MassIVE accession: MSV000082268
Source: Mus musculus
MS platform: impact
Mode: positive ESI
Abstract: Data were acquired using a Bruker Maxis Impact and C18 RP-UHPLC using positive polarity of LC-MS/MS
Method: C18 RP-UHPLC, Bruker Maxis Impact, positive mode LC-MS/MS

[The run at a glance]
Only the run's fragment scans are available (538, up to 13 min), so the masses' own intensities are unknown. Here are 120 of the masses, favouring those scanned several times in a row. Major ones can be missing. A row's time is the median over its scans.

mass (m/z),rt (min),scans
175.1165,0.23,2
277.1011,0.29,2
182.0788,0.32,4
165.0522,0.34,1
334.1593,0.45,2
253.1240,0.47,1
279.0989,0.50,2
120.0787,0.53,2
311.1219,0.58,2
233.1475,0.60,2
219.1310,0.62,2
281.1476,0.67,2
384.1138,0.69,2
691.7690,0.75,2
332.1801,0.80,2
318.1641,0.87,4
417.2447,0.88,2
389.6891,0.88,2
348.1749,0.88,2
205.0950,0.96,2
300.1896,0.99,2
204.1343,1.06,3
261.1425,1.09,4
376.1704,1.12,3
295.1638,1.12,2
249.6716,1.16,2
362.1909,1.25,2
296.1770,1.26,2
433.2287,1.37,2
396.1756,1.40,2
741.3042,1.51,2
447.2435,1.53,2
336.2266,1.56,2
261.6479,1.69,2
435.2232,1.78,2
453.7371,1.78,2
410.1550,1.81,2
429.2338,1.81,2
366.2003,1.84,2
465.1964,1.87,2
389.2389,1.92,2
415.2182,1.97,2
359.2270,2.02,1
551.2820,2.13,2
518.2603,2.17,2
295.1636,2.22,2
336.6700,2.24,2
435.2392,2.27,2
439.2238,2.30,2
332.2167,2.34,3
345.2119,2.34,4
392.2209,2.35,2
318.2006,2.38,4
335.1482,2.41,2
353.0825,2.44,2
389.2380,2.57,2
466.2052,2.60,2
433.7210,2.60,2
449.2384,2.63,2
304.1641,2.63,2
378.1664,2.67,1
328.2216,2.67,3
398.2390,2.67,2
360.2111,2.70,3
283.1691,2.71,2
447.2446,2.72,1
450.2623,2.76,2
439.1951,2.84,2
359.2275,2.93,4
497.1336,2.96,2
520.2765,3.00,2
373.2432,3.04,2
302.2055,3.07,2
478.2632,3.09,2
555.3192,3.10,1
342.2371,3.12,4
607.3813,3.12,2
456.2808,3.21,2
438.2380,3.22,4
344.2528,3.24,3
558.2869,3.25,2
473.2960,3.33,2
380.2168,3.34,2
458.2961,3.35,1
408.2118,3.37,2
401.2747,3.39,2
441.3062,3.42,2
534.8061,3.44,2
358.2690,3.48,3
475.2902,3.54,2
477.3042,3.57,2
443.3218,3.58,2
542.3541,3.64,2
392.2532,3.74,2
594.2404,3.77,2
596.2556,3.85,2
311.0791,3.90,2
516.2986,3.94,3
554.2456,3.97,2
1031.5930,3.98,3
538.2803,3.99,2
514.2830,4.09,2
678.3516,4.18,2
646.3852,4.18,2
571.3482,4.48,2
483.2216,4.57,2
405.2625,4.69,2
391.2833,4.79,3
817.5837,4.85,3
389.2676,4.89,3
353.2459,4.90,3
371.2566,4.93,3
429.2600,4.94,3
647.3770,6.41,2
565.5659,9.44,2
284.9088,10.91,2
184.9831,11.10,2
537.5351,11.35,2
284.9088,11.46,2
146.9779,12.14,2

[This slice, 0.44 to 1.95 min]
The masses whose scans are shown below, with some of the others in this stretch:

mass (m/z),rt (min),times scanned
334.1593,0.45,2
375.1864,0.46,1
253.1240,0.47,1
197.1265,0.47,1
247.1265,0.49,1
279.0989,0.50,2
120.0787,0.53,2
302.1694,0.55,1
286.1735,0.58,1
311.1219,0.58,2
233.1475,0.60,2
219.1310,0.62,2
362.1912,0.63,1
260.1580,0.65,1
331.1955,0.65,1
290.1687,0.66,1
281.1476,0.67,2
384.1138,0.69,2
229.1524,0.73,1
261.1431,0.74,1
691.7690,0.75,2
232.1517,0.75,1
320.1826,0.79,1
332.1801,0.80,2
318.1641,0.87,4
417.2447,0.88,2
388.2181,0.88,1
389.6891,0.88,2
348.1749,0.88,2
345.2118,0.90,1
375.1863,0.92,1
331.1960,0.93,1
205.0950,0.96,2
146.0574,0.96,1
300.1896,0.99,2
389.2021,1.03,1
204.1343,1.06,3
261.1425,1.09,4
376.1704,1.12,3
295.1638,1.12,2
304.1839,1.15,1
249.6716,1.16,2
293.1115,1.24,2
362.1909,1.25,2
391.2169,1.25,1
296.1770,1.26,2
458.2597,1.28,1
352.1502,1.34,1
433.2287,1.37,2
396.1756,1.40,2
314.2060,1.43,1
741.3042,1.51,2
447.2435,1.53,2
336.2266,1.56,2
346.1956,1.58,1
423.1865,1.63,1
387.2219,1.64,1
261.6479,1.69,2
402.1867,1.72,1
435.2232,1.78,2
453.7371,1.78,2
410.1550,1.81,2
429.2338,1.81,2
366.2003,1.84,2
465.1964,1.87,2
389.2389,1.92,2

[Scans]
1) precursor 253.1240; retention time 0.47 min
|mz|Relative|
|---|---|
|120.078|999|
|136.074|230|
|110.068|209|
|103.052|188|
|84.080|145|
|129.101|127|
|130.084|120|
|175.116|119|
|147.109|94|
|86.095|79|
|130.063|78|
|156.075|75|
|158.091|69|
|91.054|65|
Low-mass fragments fit 91.054 C7H7+, 86.095 C5H12N+. No formula scored well. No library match.

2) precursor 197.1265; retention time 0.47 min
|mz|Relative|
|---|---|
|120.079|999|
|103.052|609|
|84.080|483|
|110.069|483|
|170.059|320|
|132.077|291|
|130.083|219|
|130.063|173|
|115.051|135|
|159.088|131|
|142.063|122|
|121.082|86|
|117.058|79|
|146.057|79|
Tentative composition C10H17N2O2+. Possibly formed in the source. Confidence 0.87.
Annotated peaks:
  84.080 = C5H10N+
  103.052 = C8H7+
  130.063 = C9H8N+

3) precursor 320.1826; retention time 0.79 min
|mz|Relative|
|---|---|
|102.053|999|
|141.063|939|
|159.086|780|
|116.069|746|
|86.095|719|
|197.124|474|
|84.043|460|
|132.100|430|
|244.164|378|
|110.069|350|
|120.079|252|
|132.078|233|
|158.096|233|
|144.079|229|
C13H26N3O6+; most likely C13H25N3O6 as [M+H]+. No structure assigned. A better scan would help confirm this. Confidence 0.79.
Annotated peaks:
  84.043 = C4H6NO+
  86.095 = C5H12N+
  102.053 = C4H8NO2+
  110.069 = C5H8N3+
  116.069 = C5H10NO2+
  132.078 = C9H10N+
  132.100 = C6H14NO2+
  141.063 = C6H9N2O2+
  144.079 = C10H10N+
  158.096 = C11H12N+
  244.164 = C11H22N3O3+ loss of C2H4O3

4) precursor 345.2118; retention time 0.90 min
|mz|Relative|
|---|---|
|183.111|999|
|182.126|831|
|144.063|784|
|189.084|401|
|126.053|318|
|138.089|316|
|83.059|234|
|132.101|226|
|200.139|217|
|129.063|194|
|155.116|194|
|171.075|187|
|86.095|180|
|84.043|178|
[M+H]+ of C15H28N4O5; a weak lead is Gln-Val-Val, CC(C)C(NC(=O)C(NC(=O)C(N)CCC(N)=O)C(C)C)C(=O)O or something close to it. Confidence 0.51.
Possible structures for C15H28N4O5 [M+H]+ (probability):
  39% Gln-Val-Val, CC(C)C(NC(=O)C(NC(=O)C(N)CCC(N)=O)C(C)C)C(=O)O
  61% something else
Annotated peaks:
  83.059 = C4H7N2+
  84.043 = C4H6NO+
  86.095 = C5H12N+
  126.053 = C6H8NO2+
  129.063 = C5H9N2O2+
  132.101 = C6H14NO2+
  138.089 = C8H12NO+
  155.116 = C8H15N2O+
  171.075 = C7H11N2O3+
  182.126 = C9H16N3O+
  183.111 = C9H15N2O2+
  189.084 = C7H13N2O4+

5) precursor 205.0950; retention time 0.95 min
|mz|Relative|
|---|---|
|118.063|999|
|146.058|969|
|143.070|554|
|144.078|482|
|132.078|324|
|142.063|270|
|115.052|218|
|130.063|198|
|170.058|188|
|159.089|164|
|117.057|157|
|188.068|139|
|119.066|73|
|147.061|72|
Likely Tryptophan, NC(Cc1c[nH]c2ccccc12)C(=O)O (C11H12N2O2, [M+H]+). Confidence 0.72. Likely class: Indoles and derivatives.
Possible structures for C11H12N2O2 [M+H]+ (probability):
  72% Tryptophan, NC(Cc1c[nH]c2ccccc12)C(=O)O
  28% something else
Annotated peaks:
  115.052 = C9H7+ loss of C2H6N2O2
  118.063 = C8H8N+ loss of C3H5NO2
  130.063 = C9H8N+ indolylmethyl (quinolinium)
  132.078 = C9H10N+ loss of C2H3NO2
  142.063 = C10H8N+ loss of CH5NO2
  144.078 = C10H10N+ loss of CH3NO2
  146.058 = C9H8NO+ loss of C2H5NO
  159.089 = C10H11N2+ tryptophan immonium
  170.058 = C11H8NO+ loss of H2O + NH3
  188.068 = C11H10NO2+ loss of NH3

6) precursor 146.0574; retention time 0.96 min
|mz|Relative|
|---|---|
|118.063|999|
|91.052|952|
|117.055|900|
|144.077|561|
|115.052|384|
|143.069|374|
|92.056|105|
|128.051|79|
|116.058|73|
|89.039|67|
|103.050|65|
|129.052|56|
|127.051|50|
Tentative composition C7H9NNaO+. The call may need more than this one scan.

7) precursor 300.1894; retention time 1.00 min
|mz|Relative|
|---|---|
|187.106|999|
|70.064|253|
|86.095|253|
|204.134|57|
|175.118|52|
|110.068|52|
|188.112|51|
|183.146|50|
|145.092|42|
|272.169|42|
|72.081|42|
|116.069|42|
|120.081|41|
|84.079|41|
C14H26N3O4+; most likely C14H25N3O4 as [M+H]+. No structure assigned. Confidence 0.97.
Possible structures for C14H25N3O4 [M+H]+ (probability):
  16% Ile-Pro-Ala, CCC(C)C(N)C(=O)N1CCCC1C(=O)NC(C)C(=O)O
  11% Leu-Pro-Ala, CC(C)CC(N)C(=O)N1CCCC1C(=O)NC(C)C(=O)O
  73% something else
Annotated peaks:
  70.064 = C4H8N+
  72.081 = C4H10N+
  84.079 = C5H10N+
  86.095 = C5H12N+
  116.069 = C5H10NO2+
  183.146 = C10H19N2O+
  187.106 = C8H15N2O3+

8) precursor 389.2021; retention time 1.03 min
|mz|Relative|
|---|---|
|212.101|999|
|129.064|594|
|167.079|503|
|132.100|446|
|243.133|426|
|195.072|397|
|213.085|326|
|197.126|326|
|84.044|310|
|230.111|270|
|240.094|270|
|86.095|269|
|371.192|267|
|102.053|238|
[M+H]+ of C16H28N4O7; a weak lead is Glu-Gln-Leu, CC(C)CC(NC(=O)C(CCC(N)=O)NC(=O)C(N)CCC(=O)O)C(=O)O or something close to it. Confidence 0.51.
Possible structures for C16H28N4O7 [M+H]+ (probability):
  24% Glu-Gln-Leu, CC(C)CC(NC(=O)C(CCC(N)=O)NC(=O)C(N)CCC(=O)O)C(=O)O
  6% Glu-Gln-Ile, CCC(C)C(NC(=O)C(CCC(N)=O)NC(=O)C(N)CCC(=O)O)C(=O)O
  3% Gln-Glu-Leu, CC(C)CC(NC(=O)C(CCC(=O)O)NC(=O)C(N)CCC(N)=O)C(=O)O
  67% something else
Annotated peaks:
  84.044 = C4H6NO+
  86.095 = C5H12N+
  102.053 = C4H8NO2+
  129.064 = C5H9N2O2+
  132.100 = C6H14NO2+
  167.079 = C8H11N2O2+
  197.126 = C10H17N2O2+
  212.101 = C9H14N3O3+
  213.085 = C9H13N2O4+
  230.111 = C9H16N3O4+
  240.094 = C10H14N3O4+
  243.133 = C11H19N2O4+
  371.192 = C16H27N4O6+ loss of H2O

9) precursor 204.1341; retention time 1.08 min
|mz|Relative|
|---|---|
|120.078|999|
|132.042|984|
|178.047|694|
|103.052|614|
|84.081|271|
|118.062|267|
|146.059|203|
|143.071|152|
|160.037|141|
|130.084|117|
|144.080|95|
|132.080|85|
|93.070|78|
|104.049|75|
Tentative composition C8H18N3O3+. The call may need more than this one scan. Some main peaks are unassigned, so the spectrum may be mixed.

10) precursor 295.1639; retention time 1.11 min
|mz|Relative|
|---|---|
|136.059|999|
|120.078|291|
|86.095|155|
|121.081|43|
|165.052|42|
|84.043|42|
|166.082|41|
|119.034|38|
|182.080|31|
C15H23N2O4+; most likely C15H22N2O4 as [M+H]+. No structure assigned. Confidence 0.79.
Possible structures for C15H22N2O4 [M+H]+ (probability):
  12% H-Leu-Tyr-OH, CC(C)CC(N)C(=O)NC(Cc1ccc(O)cc1)C(=O)O
  3% Ile-Tyr, CCC(C)C(N)C(=O)NC(Cc1ccc(O)cc1)C(=O)O
  85% something else
Annotated peaks:
  84.043 = C4H6NO+
  86.095 = C5H12N+
  165.052 = C9H9O3+

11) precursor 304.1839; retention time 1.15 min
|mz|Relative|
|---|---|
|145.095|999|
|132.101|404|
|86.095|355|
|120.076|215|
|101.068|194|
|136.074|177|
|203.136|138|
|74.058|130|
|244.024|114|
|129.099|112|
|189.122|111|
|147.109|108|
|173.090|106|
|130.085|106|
C13H26N3O5+; most likely C13H25N3O5 as [M+H]+. No structure assigned. Confidence 0.88.
Possible structures for C13H25N3O5 [M+H]+ (probability):
  10% Thr-Ala-Leu, CC(C)CC(NC(=O)C(C)NC(=O)C(N)C(C)O)C(=O)O
  10% Thr-Ala-Ile, CCC(C)C(NC(=O)C(C)NC(=O)C(N)C(C)O)C(=O)O
  80% something else
Annotated peaks:
  74.058 = C3H8NO+
  86.095 = C5H12N+
  101.068 = C4H9N2O+
  130.085 = C6H12NO2+
  132.101 = C6H14NO2+
  145.095 = C6H13N2O2+
  173.090 = C7H13N2O3+
  189.122 = C8H17N2O3+
  203.136 = C9H19N2O3+

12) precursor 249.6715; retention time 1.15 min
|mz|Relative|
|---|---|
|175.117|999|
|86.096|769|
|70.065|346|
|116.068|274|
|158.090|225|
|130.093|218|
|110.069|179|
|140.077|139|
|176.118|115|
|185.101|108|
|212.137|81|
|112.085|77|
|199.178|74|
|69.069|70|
No formula scored well. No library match.

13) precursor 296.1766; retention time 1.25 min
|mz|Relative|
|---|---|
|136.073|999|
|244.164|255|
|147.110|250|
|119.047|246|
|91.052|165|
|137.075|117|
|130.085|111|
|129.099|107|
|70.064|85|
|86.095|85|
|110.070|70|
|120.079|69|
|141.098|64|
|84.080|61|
Low-mass fragments fit 147.110 C6H15N2O2+, 86.095 C5H12N+, 84.080 C5H10N+, 70.064 C4H8N+. No formula scored well. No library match.

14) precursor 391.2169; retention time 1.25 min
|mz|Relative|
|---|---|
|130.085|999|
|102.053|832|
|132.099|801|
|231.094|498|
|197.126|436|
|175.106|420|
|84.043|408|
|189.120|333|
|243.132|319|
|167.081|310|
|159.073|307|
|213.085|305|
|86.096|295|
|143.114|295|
Tentative composition C16H31N4O7+. Confidence 0.66.
Possible structures for C16H30N4O7 [M+H]+ (probability):
  8% CC(C)CC(NC(=O)CNC(=O)C(NC(=O)C(N)C(C)O)C(C)O)C(=O)O (in silico)
  5% CCC(C)C(NC(=O)CNC(=O)C(NC(=O)C(N)C(C)O)C(C)O)C(=O)O (in silico)
  87% something else
Annotated peaks:
  84.043 = C4H6NO+
  86.096 = C5H12N+
  102.053 = C4H8NO2+
  130.085 = C6H12NO2+
  167.081 = C8H11N2O2+
  175.106 = C7H15N2O3+
  189.120 = C8H17N2O3+
  197.126 = C10H17N2O2+
  213.085 = C9H13N2O4+
  231.094 = C9H15N2O5+
  243.132 = C11H19N2O4+

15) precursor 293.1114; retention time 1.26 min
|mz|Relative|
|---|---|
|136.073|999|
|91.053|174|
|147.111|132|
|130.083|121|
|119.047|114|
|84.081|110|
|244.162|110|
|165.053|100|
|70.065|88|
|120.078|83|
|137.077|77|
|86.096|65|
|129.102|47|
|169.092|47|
Tentative composition C14H17N2O5+. Confidence 0.56.
Annotated peaks:
  70.065 = C4H8N+
  86.096 = C5H12N+
  91.053 = C7H7+
  119.047 = C8H7O+
  129.102 = C6H13N2O+
  165.053 = C9H9O3+

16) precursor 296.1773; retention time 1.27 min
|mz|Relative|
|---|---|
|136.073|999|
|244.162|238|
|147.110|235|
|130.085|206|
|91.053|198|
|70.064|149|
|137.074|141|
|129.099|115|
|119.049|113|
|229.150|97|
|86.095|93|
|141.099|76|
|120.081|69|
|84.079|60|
Low-mass fragments fit 147.110 C6H15N2O2+, 86.095 C5H12N+, 84.079 C5H10N+, 70.064 C4H8N+. No formula scored well. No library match.

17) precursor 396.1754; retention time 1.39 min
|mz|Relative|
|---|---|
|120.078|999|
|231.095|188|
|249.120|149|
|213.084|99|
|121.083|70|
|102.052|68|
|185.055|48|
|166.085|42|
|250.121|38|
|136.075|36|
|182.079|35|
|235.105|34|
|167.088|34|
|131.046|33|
[M+H]+ of C18H25N3O7; a weak lead is Phe-Glu-Thr, CC(O)C(NC(=O)C(CCC(=O)O)NC(=O)C(N)Cc1ccccc1)C(=O)O or something close to it. Confidence 0.52.
Possible structures for C18H25N3O7 [M+H]+ (probability):
  40% Phe-Glu-Thr, CC(O)C(NC(=O)C(CCC(=O)O)NC(=O)C(N)Cc1ccccc1)C(=O)O
  20% Glu-Phe-Thr, CC(O)C(NC(=O)C(Cc1ccccc1)NC(=O)C(N)CCC(=O)O)C(=O)O
  40% something else
Annotated peaks:
  166.085 = C9H12NO2+
  185.055 = C7H9N2O4+
  213.084 = C9H13N2O4+
  231.095 = C9H15N2O5+
  249.120 = C13H17N2O3+

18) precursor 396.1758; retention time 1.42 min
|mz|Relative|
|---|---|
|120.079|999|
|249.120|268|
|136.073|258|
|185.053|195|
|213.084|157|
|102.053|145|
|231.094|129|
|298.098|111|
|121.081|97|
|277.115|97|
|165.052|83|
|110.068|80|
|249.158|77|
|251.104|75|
[M+H]+ of C18H25N3O7; a weak lead is Phe-Glu-Thr, CC(O)C(NC(=O)C(CCC(=O)O)NC(=O)C(N)Cc1ccccc1)C(=O)O or something close to it. Confidence 0.51.
Possible structures for C18H25N3O7 [M+H]+ (probability):
  10% Phe-Glu-Thr, CC(O)C(NC(=O)C(CCC(=O)O)NC(=O)C(N)Cc1ccccc1)C(=O)O
  90% something else
Annotated peaks:
  102.053 = C4H8NO2+
  185.053 = C7H9N2O4+
  213.084 = C9H13N2O4+
  231.094 = C9H15N2O5+
  249.120 = C13H17N2O3+
  249.158 = C14H21N2O2+
  251.104 = C17H15O2+
  277.115 = C14H17N2O4+
  298.098 = C12H16N3O6+ loss of C6H10O

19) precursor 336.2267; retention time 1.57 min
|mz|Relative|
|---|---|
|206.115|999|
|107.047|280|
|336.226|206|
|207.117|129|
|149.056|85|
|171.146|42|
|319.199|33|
C18H30N3O3+; most likely C18H29N3O3 as [M+H]+. No structure assigned. Confidence 0.99. Likely class: Phenols.
Possible structures for C18H29N3O3 [M+H]+ (probability):
  22% CC(=O)NCCCCNCCCNC(=O)CCc1ccc(O)cc1 (in silico)
  78% something else
Annotated peaks:
  107.047 = C7H7O+
  171.146 = C9H19N2O+
  206.115 = C12H16NO2+
  336.226 = precursor

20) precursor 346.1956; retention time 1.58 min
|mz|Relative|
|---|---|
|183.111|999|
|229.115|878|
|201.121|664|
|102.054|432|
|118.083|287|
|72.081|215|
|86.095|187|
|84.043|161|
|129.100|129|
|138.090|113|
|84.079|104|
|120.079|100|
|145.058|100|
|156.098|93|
[M+H]+ of C15H27N3O6; a weak lead is Glu-Val-Val, CC(C)C(NC(=O)C(NC(=O)C(N)CCC(=O)O)C(C)C)C(=O)O or something close to it. Confidence 0.51.
Possible structures for C15H27N3O6 [M+H]+ (probability):
  37% Glu-Val-Val, CC(C)C(NC(=O)C(NC(=O)C(N)CCC(=O)O)C(C)C)C(=O)O
  63% something else
Annotated peaks:
  72.081 = C4H10N+
  84.043 = C4H6NO+
  84.079 = C5H10N+
  86.095 = C5H12N+
  102.054 = C4H8NO2+
  129.100 = C6H13N2O+
  138.090 = C8H12NO+
  145.058 = C5H9N2O3+
  183.111 = C9H15N2O2+
  201.121 = C9H17N2O3+
  229.115 = C10H17N2O4+

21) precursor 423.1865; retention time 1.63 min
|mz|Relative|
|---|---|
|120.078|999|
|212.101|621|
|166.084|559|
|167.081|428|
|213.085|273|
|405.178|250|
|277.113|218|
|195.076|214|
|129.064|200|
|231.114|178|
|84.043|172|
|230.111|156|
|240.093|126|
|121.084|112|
C19H27N4O7+; most likely C19H26N4O7 as [M+H]+. No structure assigned. Confidence 0.99.
Possible structures for C19H26N4O7 [M+H]+ (probability):
  15% Glu-Gln-Phe, NC(=O)CCC(NC(=O)C(N)CCC(=O)O)C(=O)NC(Cc1ccccc1)C(=O)O
  9% Gln-Glu-Phe, NC(=O)CCC(N)C(=O)NC(CCC(=O)O)C(=O)NC(Cc1ccccc1)C(=O)O
  76% something else
Annotated peaks:
  84.043 = C4H6NO+
  129.064 = C5H9N2O2+
  166.084 = C9H12NO2+
  167.081 = C8H11N2O2+
  195.076 = C9H11N2O3+
  212.101 = C9H14N3O3+
  213.085 = C9H13N2O4+
  230.111 = C9H16N3O4+

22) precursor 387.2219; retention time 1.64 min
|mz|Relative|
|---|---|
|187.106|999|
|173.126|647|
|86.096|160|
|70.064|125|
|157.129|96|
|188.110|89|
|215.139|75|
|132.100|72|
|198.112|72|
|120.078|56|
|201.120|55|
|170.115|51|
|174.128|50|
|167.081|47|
C17H31N4O6+; most likely C17H30N4O6 as [M+H]+. No structure assigned. Confidence 0.93.
Possible structures for C17H30N4O6 [M+H]+ (probability):
  21% CC(NC(=O)C1CCCN1C(=O)C(NC(=O)C(N)C(C)O)C(C)C)C(=O)O (in silico)
  79% something else
Annotated peaks:
  70.064 = C4H8N+
  86.096 = C5H12N+
  132.100 = C6H14NO2+
  167.081 = C8H11N2O2+
  170.115 = C9H16NO2+
  173.126 = C8H17N2O2+
  187.106 = C8H15N2O3+
  201.120 = C9H17N2O3+
  215.139 = C15H19O+

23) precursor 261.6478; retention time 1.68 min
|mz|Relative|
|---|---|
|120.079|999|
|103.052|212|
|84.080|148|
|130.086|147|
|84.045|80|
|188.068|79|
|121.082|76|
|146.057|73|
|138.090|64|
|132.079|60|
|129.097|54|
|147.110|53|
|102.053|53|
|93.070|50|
No formula scored well. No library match.

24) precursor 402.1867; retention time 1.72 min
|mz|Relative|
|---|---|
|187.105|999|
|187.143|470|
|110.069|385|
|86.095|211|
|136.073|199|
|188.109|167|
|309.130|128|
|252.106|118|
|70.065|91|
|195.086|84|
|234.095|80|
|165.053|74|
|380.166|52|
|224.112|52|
Low-mass fragments fit 86.095 C5H12N+, 70.065 C4H8N+. Often a marker: 86.095 (leucine or isoleucine immonium); isomers are possible. No formula scored well. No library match.

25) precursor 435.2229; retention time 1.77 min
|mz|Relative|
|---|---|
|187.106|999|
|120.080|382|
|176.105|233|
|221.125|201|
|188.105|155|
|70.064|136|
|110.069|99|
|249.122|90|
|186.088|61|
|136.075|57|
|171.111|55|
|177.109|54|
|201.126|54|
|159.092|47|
C21H31N4O6+; most likely C21H30N4O6 as [M+H]+. No structure assigned. Confidence 0.98. Likely class: Polypeptides.
Possible structures for C21H30N4O6 [M+H]+ (probability):
  21% CC(NC(=O)C1CCCN1C(=O)C(NC(=O)C(N)Cc1ccccc1)C(C)O)C(=O)O (in silico)
  79% something else
Annotated peaks:
  70.064 = C4H8N+
  171.111 = C8H15N2O2+
  176.105 = C11H14NO+
  187.106 = C8H15N2O3+
  188.105 = C12H14NO+
  201.126 = C14H17O+
  221.125 = C12H17N2O2+
  249.122 = C13H17N2O3+

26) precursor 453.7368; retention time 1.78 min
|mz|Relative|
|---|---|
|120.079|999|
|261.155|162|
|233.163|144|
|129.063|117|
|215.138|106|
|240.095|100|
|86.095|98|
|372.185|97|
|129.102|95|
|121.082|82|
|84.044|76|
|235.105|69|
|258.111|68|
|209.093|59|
Low-mass fragments fit 86.095 C5H12N+, 84.044 C4H6NO+. No formula scored well. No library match.

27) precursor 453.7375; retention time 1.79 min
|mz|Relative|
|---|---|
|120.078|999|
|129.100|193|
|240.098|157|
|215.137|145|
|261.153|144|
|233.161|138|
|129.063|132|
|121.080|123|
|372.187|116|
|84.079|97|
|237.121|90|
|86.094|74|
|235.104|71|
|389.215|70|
Low-mass fragments fit 86.094 C5H12N+, 84.079 C5H10N+. No formula scored well. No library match.

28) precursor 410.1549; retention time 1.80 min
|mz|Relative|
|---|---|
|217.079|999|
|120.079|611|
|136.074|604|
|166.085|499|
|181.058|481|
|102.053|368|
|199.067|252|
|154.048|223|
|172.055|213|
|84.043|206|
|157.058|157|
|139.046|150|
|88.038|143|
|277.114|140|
[M+H]+ of C18H23N3O8; a weak lead is Asp-Glu-Phe, NC(CC(=O)O)C(=O)NC(CCC(=O)O)C(=O)NC(Cc1ccccc1)C(=O)O or something close to it. Confidence 0.68.
Annotated peaks:
  84.043 = C4H6NO+
  88.038 = C3H6NO2+
  102.053 = C4H8NO2+
  154.048 = C7H8NO3+
  157.058 = C6H9N2O3+
  166.085 = C9H12NO2+
  181.058 = C8H9N2O3+
  217.079 = C8H13N2O5+
  277.114 = C14H17N2O4+

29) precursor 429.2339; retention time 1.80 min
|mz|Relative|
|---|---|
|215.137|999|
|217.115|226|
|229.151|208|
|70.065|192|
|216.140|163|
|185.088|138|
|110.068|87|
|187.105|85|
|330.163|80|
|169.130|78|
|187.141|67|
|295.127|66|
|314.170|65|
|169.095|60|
C19H33N4O7+; most likely C19H32N4O7 as [M+H]+. No structure assigned. Confidence 0.97.
Possible structures for C19H32N4O7 [M+H]+ (probability):
  16% CC(C)C(N)C(=O)NC(CC(=O)O)C(=O)N1CCCC1C(=O)NC(C(=O)O)C(C)C (in silico)
  84% something else
Annotated peaks:
  70.065 = C4H8N+
  169.095 = C8H13N2O2+
  187.105 = C8H15N2O3+
  187.141 = C9H19N2O2+
  215.137 = C10H19N2O3+
  217.115 = C9H17N2O4+
  229.151 = C11H21N2O3+
  295.127 = C14H19N2O5+
  330.163 = C14H24N3O6+ loss of C5H9NO

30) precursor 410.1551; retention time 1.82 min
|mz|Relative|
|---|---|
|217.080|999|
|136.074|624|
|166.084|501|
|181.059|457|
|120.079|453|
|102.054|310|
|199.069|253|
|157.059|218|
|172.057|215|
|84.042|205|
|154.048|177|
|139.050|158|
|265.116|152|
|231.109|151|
[M+H]+ of C18H23N3O8; a weak lead is Asp-Glu-Phe, NC(CC(=O)O)C(=O)NC(CCC(=O)O)C(=O)NC(Cc1ccccc1)C(=O)O or something close to it. Confidence 0.68.
Annotated peaks:
  84.042 = C4H6NO+
  102.054 = C4H8NO2+
  139.050 = C6H7N2O2+
  154.048 = C7H8NO3+
  157.059 = C6H9N2O3+
  166.084 = C9H12NO2+
  181.059 = C8H9N2O3+
  199.069 = C8H11N2O4+
  217.080 = C8H13N2O5+
  231.109 = C13H15N2O2+
  265.116 = C13H17N2O4+

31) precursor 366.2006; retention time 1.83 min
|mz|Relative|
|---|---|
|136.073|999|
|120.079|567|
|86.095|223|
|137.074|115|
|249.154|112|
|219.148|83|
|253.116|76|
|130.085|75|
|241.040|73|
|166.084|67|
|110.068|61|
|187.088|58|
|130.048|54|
C18H28N3O5+; most likely C18H27N3O5 as [M+H]+. No structure assigned. Confidence 0.95.
Annotated peaks:
  86.095 = C5H12N+
  130.048 = C5H8NO3+
  130.085 = C6H12NO2+
  166.084 = C9H12NO2+
  219.148 = C13H19N2O+
  253.116 = C12H17N2O4+

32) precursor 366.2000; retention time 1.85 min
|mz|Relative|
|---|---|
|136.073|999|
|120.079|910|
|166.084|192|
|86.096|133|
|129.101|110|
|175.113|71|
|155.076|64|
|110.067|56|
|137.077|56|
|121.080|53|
C18H28N3O5+; most likely C18H27N3O5 as [M+H]+. No structure assigned. A better scan would help confirm this. Confidence 0.90.
Annotated peaks:
  86.096 = C5H12N+
  129.101 = C6H13N2O+
  166.084 = C9H12NO2+

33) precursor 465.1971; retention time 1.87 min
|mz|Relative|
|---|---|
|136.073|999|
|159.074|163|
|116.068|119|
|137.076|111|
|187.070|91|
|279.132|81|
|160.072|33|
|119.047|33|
C21H29N4O8+; most likely C21H28N4O8 as [M+H]+. No structure assigned. Confidence 0.99.
Annotated peaks:
  159.074 = C6H11N2O3+
  187.070 = C7H11N2O4+
  279.132 = C14H19N2O4+

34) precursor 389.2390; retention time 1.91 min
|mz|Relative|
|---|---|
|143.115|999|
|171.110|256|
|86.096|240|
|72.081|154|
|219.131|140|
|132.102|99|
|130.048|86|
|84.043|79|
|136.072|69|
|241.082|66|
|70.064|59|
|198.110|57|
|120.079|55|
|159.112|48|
C17H33N4O6+; most likely C17H32N4O6 as [M+H]+. No structure assigned.

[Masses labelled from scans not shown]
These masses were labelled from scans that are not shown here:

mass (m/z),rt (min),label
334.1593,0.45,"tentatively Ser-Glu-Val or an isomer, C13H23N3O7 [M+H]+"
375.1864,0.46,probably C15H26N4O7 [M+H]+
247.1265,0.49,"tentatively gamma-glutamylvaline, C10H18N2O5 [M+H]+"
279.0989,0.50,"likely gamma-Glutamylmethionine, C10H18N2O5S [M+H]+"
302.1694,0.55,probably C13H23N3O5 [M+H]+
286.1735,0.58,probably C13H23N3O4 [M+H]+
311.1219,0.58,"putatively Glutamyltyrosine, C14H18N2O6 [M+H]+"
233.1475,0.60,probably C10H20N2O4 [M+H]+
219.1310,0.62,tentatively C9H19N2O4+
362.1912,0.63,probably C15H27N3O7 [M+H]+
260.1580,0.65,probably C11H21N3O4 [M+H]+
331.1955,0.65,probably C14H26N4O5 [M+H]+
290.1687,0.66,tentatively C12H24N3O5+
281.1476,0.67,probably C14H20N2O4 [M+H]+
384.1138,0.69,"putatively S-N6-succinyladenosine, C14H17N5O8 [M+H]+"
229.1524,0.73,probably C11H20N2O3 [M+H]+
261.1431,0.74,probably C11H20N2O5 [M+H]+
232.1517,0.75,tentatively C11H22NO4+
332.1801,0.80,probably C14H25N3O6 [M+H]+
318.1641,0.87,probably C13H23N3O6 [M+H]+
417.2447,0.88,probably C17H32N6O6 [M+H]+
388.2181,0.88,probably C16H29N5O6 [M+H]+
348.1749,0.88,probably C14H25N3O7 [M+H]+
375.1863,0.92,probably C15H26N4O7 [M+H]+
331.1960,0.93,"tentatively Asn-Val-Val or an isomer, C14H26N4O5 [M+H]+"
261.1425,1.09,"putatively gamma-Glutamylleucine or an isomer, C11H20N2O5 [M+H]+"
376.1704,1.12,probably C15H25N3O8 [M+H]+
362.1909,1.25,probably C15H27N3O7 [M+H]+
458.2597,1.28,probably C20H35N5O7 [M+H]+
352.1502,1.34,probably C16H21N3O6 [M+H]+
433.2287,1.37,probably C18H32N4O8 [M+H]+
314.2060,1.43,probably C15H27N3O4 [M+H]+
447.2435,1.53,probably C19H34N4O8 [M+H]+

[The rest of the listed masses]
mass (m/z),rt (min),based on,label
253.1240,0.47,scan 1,unknown
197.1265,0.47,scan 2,tentatively C10H17N2O2+
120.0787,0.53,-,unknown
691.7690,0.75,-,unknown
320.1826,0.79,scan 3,probably C13H25N3O6 [M+H]+
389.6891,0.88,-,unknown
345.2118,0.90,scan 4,"tentatively Gln-Val-Val or an isomer, C15H28N4O5 [M+H]+"
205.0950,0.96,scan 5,"likely Tryptophan, C11H12N2O2 [M+H]+"
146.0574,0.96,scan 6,tentatively C7H9NNaO+
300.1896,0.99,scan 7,probably C14H25N3O4 [M+H]+
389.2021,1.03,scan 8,"tentatively Glu-Gln-Leu or an isomer, C16H28N4O7 [M+H]+"
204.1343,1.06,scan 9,tentatively C8H18N3O3+ (the spectrum may be mixed)
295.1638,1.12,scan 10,probably C15H22N2O4 [M+H]+
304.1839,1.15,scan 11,probably C13H25N3O5 [M+H]+
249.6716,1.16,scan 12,unknown
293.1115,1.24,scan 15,tentatively C14H17N2O5+
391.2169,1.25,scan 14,tentatively C16H31N4O7+
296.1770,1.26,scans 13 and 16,unknown
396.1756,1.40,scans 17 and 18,"tentatively Phe-Glu-Thr or an isomer, C18H25N3O7 [M+H]+"
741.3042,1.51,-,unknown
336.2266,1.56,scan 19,probably C18H29N3O3 [M+H]+
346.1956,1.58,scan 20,"tentatively Glu-Val-Val or an isomer, C15H27N3O6 [M+H]+"
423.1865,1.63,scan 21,probably C19H26N4O7 [M+H]+
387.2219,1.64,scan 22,probably C17H30N4O6 [M+H]+
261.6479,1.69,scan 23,unknown
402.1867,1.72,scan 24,unknown
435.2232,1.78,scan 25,probably C21H30N4O6 [M+H]+
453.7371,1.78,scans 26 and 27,unknown
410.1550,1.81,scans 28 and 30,"tentatively Asp-Glu-Phe or an isomer, C18H23N3O8 [M+H]+"
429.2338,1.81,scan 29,probably C19H32N4O7 [M+H]+
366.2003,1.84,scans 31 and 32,probably C18H27N3O5 [M+H]+
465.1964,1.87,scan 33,probably C21H28N4O8 [M+H]+
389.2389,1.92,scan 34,probably C17H32N4O6 [M+H]+